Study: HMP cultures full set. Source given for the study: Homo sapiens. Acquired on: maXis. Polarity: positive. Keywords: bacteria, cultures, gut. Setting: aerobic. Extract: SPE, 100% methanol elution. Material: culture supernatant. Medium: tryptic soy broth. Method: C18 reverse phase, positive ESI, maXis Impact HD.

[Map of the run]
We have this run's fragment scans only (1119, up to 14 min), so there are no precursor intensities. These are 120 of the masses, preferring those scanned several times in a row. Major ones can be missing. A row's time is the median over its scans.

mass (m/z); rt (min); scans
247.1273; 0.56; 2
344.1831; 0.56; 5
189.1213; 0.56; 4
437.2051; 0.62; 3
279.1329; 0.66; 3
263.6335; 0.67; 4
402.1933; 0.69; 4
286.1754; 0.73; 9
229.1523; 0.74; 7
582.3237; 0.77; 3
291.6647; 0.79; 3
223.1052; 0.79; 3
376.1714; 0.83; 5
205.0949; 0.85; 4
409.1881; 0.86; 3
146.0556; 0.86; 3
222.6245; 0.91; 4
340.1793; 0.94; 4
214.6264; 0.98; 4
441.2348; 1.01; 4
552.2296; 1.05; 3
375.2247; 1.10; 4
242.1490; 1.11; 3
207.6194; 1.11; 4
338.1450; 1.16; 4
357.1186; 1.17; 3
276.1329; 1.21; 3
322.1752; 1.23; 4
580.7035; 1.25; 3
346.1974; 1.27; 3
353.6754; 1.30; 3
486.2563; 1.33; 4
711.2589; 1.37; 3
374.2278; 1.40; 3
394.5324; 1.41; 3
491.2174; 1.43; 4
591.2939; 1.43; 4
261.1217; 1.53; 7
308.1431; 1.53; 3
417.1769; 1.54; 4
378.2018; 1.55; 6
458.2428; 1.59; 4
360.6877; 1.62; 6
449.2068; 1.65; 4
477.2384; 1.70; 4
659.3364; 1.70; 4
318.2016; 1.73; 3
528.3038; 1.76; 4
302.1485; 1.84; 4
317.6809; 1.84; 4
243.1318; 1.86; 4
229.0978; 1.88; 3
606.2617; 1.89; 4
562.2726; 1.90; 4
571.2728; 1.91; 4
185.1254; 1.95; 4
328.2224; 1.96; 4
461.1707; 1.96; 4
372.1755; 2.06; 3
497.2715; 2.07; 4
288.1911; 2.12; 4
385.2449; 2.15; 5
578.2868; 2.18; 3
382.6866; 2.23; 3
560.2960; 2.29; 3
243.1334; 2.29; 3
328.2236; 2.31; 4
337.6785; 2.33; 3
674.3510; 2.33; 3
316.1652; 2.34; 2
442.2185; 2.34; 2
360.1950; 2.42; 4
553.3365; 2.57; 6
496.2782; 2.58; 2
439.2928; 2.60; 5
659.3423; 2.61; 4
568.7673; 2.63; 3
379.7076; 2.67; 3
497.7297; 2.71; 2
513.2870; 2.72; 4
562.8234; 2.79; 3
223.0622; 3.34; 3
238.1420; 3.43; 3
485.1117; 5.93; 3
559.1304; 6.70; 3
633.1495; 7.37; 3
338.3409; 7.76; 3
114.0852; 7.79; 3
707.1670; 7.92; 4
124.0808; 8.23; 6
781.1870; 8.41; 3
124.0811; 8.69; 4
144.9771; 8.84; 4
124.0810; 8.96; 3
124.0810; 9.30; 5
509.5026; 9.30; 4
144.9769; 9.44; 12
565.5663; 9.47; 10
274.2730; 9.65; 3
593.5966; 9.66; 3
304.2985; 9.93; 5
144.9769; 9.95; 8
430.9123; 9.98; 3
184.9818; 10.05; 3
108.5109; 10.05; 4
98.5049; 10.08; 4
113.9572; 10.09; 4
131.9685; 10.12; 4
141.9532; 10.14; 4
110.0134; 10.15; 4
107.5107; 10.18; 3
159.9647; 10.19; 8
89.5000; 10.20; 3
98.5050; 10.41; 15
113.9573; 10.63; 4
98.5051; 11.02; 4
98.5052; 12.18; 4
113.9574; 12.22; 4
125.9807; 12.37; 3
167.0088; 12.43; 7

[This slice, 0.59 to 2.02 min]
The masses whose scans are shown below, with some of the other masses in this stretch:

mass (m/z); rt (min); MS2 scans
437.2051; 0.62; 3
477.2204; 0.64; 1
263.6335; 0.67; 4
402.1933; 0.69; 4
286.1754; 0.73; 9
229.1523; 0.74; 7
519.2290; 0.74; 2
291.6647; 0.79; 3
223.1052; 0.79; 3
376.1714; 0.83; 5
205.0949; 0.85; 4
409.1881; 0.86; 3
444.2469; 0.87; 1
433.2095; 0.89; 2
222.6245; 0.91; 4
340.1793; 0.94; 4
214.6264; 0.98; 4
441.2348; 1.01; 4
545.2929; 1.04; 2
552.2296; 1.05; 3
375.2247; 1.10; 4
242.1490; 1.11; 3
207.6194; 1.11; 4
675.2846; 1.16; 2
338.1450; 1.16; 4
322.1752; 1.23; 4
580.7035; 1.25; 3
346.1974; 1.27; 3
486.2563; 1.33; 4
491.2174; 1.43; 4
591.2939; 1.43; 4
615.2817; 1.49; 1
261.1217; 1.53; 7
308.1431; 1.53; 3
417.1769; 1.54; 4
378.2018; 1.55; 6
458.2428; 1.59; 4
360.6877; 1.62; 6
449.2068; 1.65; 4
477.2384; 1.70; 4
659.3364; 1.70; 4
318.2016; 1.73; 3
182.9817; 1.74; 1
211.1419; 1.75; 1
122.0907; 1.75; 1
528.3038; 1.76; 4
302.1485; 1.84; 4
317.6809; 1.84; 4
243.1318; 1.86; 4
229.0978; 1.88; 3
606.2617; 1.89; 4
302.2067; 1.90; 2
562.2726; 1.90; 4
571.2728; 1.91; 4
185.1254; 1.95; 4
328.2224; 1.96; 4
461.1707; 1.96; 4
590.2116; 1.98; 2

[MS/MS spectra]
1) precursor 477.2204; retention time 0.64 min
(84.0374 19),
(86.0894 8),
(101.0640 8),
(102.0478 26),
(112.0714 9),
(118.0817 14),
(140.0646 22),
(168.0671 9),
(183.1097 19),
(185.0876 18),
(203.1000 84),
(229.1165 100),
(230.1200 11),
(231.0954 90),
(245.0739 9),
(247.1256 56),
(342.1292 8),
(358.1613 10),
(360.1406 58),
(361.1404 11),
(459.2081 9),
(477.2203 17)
C19H33N4O10+; most likely C19H32N4O10 as [M+H]+. No structure assigned. Estimated probability 0.91. Class: Polypeptides.
Structure candidates for C19H32N4O10 [M+H]+, most likely first:
  CC(C)C(NC(=O)C(CCC(=O)O)NC(=O)C(CCC(=O)O)NC(=O)C(N)C(C)O)C(=O)O (in silico), p=0.13
  not listed, p=0.87
Annotated peaks:
  183.1097 = C4H15N4O4+
  229.1165 = C10H17N2O4+
  231.0954 = C9H15N2O5+
  342.1292 = C14H20N3O7+
  358.1613 = C15H24N3O7+
  360.1406 = C14H22N3O8+
  361.1404 = C18H21N2O6+
  459.2081 = C19H31N4O9+
  477.2203 = C19H33N4O10+ (precursor)

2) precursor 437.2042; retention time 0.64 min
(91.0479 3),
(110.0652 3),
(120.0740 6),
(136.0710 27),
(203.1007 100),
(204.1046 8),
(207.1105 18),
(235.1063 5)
C20H29N4O7+; most likely C20H28N4O7 as [M+H]+. No structure assigned. Estimated probability 0.92. Class: Polypeptides.
Structure candidates for C20H28N4O7 [M+H]+, most likely first:
  CC(N)C(=O)NC(Cc1ccc(O)cc1)C(=O)N1CCCC1C(=O)NC(CO)C(=O)O (in silico), p=0.21
  not listed, p=0.79
Annotated peaks:
  136.0710 = C3H10N3O3+
  203.1007 = C8H15N2O4+
  235.1063 = C12H15N2O3+

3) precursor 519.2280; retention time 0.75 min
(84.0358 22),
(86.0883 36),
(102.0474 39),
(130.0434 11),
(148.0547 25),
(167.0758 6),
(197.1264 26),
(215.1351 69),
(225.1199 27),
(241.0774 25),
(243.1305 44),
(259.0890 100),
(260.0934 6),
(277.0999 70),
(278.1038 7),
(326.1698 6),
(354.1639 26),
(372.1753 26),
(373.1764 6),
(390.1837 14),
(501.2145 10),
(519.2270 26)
C21H35N4O11+; most likely C21H34N4O11 as [M+H]+. No structure assigned. Estimated probability 0.94.
Annotated peaks:
  197.1264 = C10H17N2O2+
  241.0774 = C5H13N4O7+
  243.1305 = C6H19N4O6+
  277.0999 = C5H17N4O9+
  326.1698 = C15H24N3O5+
  354.1639 = C16H24N3O6+
  372.1753 = C16H26N3O7+
  501.2145 = C21H33N4O10+
  519.2270 = C21H35N4O11+ (precursor)

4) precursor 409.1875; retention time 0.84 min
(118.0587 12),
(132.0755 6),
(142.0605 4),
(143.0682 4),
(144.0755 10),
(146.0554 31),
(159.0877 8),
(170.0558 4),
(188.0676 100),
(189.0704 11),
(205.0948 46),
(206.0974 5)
Composition C22H25N4O4+; not identified further. Estimated probability 0.99.
Annotated peaks:
  132.0755 = C4H10N3O2+
  144.0755 = C5H10N3O2+
  146.0554 = C4H8N3O3+
  159.0877 = C5H11N4O2+
  188.0676 = C9H8N4O+•

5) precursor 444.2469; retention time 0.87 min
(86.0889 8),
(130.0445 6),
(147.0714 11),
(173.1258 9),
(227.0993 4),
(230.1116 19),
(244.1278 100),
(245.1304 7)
C19H34N5O7+; most likely C19H33N5O7 as [M+H]+. No structure assigned. Estimated probability 0.98.
Structure candidates for C19H33N5O7 [M+H]+, most likely first:
  CCC(C)C(NC(=O)C(N)CO)C(=O)N1CCCC1C(=O)NC(CCC(N)=O)C(=O)O (in silico), p=0.13
  CC(C)CC(NC(=O)C(N)CO)C(=O)N1CCCC1C(=O)NC(CCC(N)=O)C(=O)O (in silico), p=0.06
  not listed, p=0.81
Annotated peaks:
  230.1116 = C9H16N3O4+
  244.1278 = C10H18N3O4+

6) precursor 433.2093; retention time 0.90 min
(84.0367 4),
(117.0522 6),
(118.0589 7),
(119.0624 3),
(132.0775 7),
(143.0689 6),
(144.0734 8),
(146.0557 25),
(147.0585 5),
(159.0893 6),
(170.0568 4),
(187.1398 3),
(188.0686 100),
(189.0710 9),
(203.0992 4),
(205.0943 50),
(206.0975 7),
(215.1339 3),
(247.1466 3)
C21H29N4O6+; most likely C21H28N4O6 as [M+H]+. No structure assigned. Estimated probability 0.93.
Annotated peaks:
  143.0689 = C7H11O3+
  146.0557 = C4H8N3O3+

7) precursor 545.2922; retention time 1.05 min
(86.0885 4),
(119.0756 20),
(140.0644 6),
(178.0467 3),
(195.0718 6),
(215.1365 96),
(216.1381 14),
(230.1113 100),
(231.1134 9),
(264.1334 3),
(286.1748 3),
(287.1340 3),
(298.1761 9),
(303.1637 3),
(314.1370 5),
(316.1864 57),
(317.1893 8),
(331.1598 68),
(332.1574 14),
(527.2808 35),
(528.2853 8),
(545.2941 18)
C23H41N6O9+; most likely C23H40N6O9 as [M+H]+. No structure assigned. Estimated probability 0.96.
Structure candidates for C23H40N6O9 [M+H]+, most likely first:
  CC(C)C(NC(=O)C1CCCN1C(=O)C(NC(=O)C(CCC(N)=O)NC(=O)C(N)C(C)O)C(C)O)C(=O)O (in silico), p=0.22
  not listed, p=0.78
Annotated peaks:
  195.0718 = C4H11N4O5+
  298.1761 = C14H24N3O4+
  316.1864 = C14H26N3O5+
  331.1598 = C13H23N4O6+
  527.2808 = C23H39N6O8+
  545.2941 = C23H41N6O9+ (precursor)

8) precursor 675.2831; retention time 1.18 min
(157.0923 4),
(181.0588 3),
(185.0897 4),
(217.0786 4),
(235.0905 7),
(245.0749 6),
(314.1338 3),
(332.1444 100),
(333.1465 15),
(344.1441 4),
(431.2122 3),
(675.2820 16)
C27H43N6O14+; most likely C27H42N6O14 as [M+H]+. No structure assigned. Estimated probability 0.97.

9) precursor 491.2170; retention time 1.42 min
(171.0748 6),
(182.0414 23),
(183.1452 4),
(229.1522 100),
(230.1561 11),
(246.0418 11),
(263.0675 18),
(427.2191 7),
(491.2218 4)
C20H35N4O8S+; most likely C20H34N4O8S as [M+H]+. No structure assigned. Estimated probability 0.90. Class: Polypeptides.
Annotated peaks:
  171.0748 = C7H11N2O3+
  229.1522 = C11H21N2O3+
  246.0418 = C9H12NO5S+

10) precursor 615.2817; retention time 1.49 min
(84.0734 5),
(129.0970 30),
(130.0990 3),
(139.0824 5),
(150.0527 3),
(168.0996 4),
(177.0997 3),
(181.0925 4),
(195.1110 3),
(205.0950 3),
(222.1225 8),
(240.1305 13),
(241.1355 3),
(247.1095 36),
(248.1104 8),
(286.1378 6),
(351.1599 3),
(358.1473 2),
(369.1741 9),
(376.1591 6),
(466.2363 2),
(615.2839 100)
C26H43N6O9S+; most likely C26H42N6O9S as [M+H]+. No structure assigned. Estimated probability 0.93.
Structure candidates for C26H42N6O9S [M+H]+, most likely first:
  CSCCC(NC(=O)C1CCCN1C(=O)C(CCC(=O)O)NC(=O)C(CCCCN)NC(=O)C1CCC(=O)N1)C(=O)O (in silico), p=0.23
  not listed, p=0.77
Annotated peaks:
  168.0996 = C7H12N4O+•
  181.0925 = C4H13N4O4+
  222.1225 = C11H16N3O2+
  240.1305 = C6H18N5O5+
  466.2363 = C23H36N3O5S+
  615.2839 = C26H43N6O9S+ (precursor)

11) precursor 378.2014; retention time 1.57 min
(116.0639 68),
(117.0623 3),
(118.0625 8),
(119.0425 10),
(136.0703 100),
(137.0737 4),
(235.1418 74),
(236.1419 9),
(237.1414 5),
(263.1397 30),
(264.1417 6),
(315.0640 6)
C19H28N3O5+; most likely C19H27N3O5 as [M+H]+. No structure assigned. Estimated probability 0.96.
Structure candidates for C19H27N3O5 [M+H]+, most likely first:
  Tyr-Val-Pro, CC(C)C(NC(=O)C(N)Cc1ccc(O)cc1)C(=O)N1CCCC1C(=O)O, p=0.14
  Val-Tyr-Pro, CC(C)C(N)C(=O)NC(Cc1ccc(O)cc1)C(=O)N1CCCC1C(=O)O, p=0.07
  not listed, p=0.79
Annotated peaks:
  136.0703 = C3H10N3O3+
  235.1418 = C13H19N2O2+
  236.1419 = C17H18N+
  263.1397 = C14H19N2O3+

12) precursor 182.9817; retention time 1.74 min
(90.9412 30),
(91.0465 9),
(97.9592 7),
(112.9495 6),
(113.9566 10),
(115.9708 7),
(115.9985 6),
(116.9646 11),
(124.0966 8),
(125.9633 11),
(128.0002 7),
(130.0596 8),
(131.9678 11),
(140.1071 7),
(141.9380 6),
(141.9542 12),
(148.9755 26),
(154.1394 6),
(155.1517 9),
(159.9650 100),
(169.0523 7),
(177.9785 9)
Reads as inorganic or metal-containing ion. This scan alone may not settle the call. Estimated probability 0.73.

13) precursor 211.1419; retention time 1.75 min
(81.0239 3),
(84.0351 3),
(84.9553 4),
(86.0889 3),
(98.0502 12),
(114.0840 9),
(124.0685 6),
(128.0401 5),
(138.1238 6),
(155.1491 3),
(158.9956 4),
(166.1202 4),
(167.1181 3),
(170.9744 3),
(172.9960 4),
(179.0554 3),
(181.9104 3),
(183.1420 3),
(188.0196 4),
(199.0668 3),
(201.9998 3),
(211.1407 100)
Losses from the precursor: CH3NO to 166.1202. Fragments with one fitting formula: 167.1181 C9H15N2O+.

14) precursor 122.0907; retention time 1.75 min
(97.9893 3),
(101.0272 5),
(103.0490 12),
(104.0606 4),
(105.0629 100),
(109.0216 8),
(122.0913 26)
Losses from the precursor: NH3 to 105.0629.

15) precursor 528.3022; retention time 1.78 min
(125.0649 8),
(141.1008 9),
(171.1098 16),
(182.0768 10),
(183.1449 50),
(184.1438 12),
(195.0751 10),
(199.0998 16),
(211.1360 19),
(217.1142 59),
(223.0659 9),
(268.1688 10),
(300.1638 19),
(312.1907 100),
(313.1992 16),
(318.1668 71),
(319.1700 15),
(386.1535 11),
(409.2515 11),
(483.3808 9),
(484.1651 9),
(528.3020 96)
Best ion formula, uncertain: C24H42N5O8+. This scan alone may not settle the call. Estimated probability 0.78.
Structure candidates for C24H41N5O8 [M+H]+, most likely first:
  CC(C)CC(NC(=O)C1CCCN1C(=O)C(N)C(C)O)C(=O)NC(C(=O)N1CCCC1C(=O)O)C(C)O (in silico), p=0.06
  CC(C)CC(NC(=O)C(NC(=O)C1CCCN1)C(C)O)C(=O)NC(C(=O)N1CCCC1C(=O)O)C(C)O (in silico), p=0.04
  not listed, p=0.90
Annotated peaks:
  141.1008 = C7H13N2O+
  182.0768 = C4H12N3O5+
  184.1438 = C9H18N3O+
  195.0751 = C9H11N2O3+
  199.0998 = C13H13NO+•
  211.1360 = C15H17N+•
  223.0659 = C5H11N4O6+
  268.1688 = C18H22NO+
  312.1907 = C15H26N3O4+
  313.1992 = C17H29O5+
  386.1535 = C16H24N3O8+
  409.2515 = C18H37N2O8+
  528.3020 = C24H42N5O8+ (precursor)

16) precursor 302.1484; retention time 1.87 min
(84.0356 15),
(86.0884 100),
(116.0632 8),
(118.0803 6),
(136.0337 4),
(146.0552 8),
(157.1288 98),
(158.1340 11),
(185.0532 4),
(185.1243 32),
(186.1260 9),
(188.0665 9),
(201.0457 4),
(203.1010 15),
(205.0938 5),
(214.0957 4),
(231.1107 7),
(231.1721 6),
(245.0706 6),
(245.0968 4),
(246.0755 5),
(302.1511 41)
Best ion formula, uncertain: C16H20N3O3+. This scan alone may not settle the call. Much of the strong signal is not assigned to this ion.

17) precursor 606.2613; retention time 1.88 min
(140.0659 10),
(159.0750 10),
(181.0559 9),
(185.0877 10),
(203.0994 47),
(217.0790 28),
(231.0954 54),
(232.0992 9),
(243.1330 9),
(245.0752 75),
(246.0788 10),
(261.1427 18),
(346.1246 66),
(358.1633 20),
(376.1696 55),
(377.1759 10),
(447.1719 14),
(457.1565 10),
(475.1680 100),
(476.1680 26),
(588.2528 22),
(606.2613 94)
C24H40N5O13+; most likely C24H39N5O13 as [M+H]+. No structure assigned. Estimated probability 0.95.
Structure candidates for C24H39N5O13 [M+H]+, most likely first:
  CCC(C)C(NC(=O)C(CCC(=O)O)NC(=O)C(CC(=O)O)NC(=O)C(CCC(=O)O)NC(=O)C(N)C(C)O)C(=O)O (in silico), p=0.06
  CC(C)CC(NC(=O)C(CCC(=O)O)NC(=O)C(CC(=O)O)NC(=O)C(CCC(=O)O)NC(=O)C(N)C(C)O)C(=O)O (in silico), p=0.04
  not listed, p=0.90
Annotated peaks:
  217.0790 = C6H11N5O4+•
  243.1330 = C11H19N2O4+
  245.0752 = C9H13N2O6+
  261.1427 = C11H21N2O5+
  346.1246 = C13H20N3O8+
  358.1633 = C17H26O8+•
  376.1696 = C15H26N3O8+
  476.1680 = C22H26N3O9+
  588.2528 = C24H38N5O12+
  606.2613 = C24H40N5O13+ (precursor)

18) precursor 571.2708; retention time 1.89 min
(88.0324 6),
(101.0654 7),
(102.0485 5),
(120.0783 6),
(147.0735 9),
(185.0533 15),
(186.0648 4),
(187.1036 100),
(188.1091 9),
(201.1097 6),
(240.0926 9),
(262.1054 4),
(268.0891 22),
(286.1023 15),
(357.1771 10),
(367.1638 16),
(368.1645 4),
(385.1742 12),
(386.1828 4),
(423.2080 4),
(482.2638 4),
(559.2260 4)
C24H39N6O10+; most likely C24H38N6O10 as [M+H]+. No structure assigned.

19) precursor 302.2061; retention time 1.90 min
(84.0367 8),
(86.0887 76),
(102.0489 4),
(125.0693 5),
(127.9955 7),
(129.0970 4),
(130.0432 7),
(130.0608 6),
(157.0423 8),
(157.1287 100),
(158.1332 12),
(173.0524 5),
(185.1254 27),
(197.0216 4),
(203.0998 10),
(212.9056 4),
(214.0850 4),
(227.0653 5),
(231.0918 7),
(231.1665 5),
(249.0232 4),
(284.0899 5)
C14H28N3O4+; most likely C14H27N3O4 as [M+H]+. No structure assigned. Much of the strong signal is not assigned to this ion.

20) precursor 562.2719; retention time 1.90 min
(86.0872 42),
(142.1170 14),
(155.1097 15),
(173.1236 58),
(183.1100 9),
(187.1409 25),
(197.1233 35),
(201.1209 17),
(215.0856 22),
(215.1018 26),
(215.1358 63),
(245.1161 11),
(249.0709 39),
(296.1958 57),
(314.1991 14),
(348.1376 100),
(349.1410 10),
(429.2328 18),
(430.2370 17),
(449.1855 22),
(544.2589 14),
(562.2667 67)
C23H40N5O11+; most likely C23H39N5O11 as [M+H]+. No structure assigned. Estimated probability 0.93. Class: Carboxylic acids and derivatives. This scan alone may not settle the call.
Annotated peaks:
  197.1233 = C5H17N4O4+
  215.1018 = C9H15N2O4+
  245.1161 = C15H17O3+
  296.1958 = C15H26N3O3+
  314.1991 = C19H26N2O2+•
  430.2370 = C16H36N3O10+
  449.1855 = C17H29N4O10+
  544.2589 = C23H38N5O10+
  562.2667 = C23H40N5O11+ (precursor)

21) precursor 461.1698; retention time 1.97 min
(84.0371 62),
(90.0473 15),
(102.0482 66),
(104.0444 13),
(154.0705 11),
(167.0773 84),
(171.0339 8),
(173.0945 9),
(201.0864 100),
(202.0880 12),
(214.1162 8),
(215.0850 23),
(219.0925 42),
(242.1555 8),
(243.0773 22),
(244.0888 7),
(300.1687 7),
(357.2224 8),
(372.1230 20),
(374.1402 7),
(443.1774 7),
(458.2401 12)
C18H29N4O8S+; most likely C18H28N4O8S as [M+H]+. No structure assigned. Estimated probability 0.78.
Structure candidates for C18H28N4O8S [M+H]+, most likely first:
  CSCCC(NC(=O)C1CCC(=O)N1)C(=O)NC(CCC(=O)O)C(=O)NC(C)C(=O)O (in silico), p=0.21
  not listed, p=0.79
Annotated peaks:
  90.0473 = C7H6+•
  154.0705 = C4H12NO5+
  171.0339 = C5H7N4OS+
  201.0864 = C8H13N2O4+
  219.0925 = C15H11N2+
  242.1555 = C13H24NOS+
  244.0888 = C13H14N3S+
  300.1687 = C17H22N3O2+
  372.1230 = C15H22N3O6S+

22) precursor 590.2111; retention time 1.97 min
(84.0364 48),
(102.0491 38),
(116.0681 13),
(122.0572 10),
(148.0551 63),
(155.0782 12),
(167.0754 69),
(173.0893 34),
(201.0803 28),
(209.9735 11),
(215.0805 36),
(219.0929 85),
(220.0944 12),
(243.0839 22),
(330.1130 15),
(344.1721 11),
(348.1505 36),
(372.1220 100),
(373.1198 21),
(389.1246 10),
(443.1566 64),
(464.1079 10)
C23H36N5O11S+; most likely C23H35N5O11S as [M+H]+. No structure assigned. Estimated probability 0.81.
Structure candidates for C23H35N5O11S [M+H]+, most likely first:
  CSCCC(NC(=O)C1CCC(=O)N1)C(=O)NC(CCC(=O)O)C(=O)NC(C)C(=O)NC(CCC(=O)O)C(=O)O (in silico), p=0.21
  not listed, p=0.79
Annotated peaks:
  167.0754 = C9H13NS+•
  201.0803 = C7H13N4OS+
  219.0929 = C12H15N2S+
  373.1198 = C10H21N4O11+

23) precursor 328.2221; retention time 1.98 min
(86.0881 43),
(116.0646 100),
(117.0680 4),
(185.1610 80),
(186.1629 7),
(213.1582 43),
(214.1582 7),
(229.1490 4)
Composition C16H30N3O4+; not identified further. This scan alone may not settle the call. Much of the strong signal is not assigned to this ion.

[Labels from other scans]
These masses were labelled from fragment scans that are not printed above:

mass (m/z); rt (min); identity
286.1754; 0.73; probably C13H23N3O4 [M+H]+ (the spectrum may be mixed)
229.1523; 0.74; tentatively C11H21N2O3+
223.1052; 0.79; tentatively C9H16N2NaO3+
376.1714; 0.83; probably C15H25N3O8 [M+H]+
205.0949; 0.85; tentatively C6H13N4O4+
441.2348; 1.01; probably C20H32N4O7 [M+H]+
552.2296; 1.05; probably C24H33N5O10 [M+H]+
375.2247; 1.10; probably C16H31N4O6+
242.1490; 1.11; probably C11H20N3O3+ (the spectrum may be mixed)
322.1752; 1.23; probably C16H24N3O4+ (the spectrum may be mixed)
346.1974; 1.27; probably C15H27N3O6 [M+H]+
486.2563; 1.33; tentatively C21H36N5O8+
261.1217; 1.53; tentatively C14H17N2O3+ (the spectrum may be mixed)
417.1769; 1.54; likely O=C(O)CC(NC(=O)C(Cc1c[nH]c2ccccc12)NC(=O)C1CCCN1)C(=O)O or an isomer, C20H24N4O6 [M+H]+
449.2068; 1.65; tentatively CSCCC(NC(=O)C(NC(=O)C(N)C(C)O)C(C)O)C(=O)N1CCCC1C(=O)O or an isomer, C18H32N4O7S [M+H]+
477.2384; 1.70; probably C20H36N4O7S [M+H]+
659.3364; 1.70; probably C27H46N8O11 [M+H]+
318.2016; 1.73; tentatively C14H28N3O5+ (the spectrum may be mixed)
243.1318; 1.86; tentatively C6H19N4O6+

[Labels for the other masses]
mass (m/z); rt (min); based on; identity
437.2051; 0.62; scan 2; probably C20H28N4O7 [M+H]+
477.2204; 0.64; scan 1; probably C19H32N4O10 [M+H]+
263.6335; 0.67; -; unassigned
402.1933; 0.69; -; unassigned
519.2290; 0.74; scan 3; probably C21H34N4O11 [M+H]+
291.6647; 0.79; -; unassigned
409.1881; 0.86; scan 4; C22H25N4O4+
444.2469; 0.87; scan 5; probably C19H33N5O7 [M+H]+
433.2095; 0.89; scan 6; probably C21H28N4O6 [M+H]+
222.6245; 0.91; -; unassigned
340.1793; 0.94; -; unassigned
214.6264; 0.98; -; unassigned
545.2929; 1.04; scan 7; probably C23H40N6O9 [M+H]+
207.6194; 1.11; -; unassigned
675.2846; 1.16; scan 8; probably C27H42N6O14 [M+H]+
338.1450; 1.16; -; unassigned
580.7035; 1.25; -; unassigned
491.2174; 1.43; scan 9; probably C20H34N4O8S [M+H]+
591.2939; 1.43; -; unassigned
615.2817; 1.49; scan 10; probably C26H42N6O9S [M+H]+
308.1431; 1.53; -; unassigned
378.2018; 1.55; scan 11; probably C19H27N3O5 [M+H]+
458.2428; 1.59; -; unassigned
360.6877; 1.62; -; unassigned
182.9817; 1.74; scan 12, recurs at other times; probably an inorganic or metal-containing ion (perhaps background, or a peak's tail)
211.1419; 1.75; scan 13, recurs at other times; unassigned (perhaps background, or a peak's tail)
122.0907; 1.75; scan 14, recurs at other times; unassigned (perhaps background, or a peak's tail)
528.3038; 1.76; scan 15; tentatively C24H42N5O8+
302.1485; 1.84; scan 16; tentatively C16H20N3O3+ (the spectrum may be mixed)
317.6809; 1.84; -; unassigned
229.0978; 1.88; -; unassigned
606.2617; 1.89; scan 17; probably C24H39N5O13 [M+H]+
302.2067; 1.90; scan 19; probably C14H27N3O4 [M+H]+ (the spectrum may be mixed)
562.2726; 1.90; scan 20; probably C23H39N5O11 [M+H]+
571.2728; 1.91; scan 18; probably C24H38N6O10 [M+H]+
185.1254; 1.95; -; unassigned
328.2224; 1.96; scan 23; probably C16H30N3O4+ (the spectrum may be mixed)
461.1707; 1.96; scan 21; probably C18H28N4O8S [M+H]+
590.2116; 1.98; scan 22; probably C23H35N5O11S [M+H]+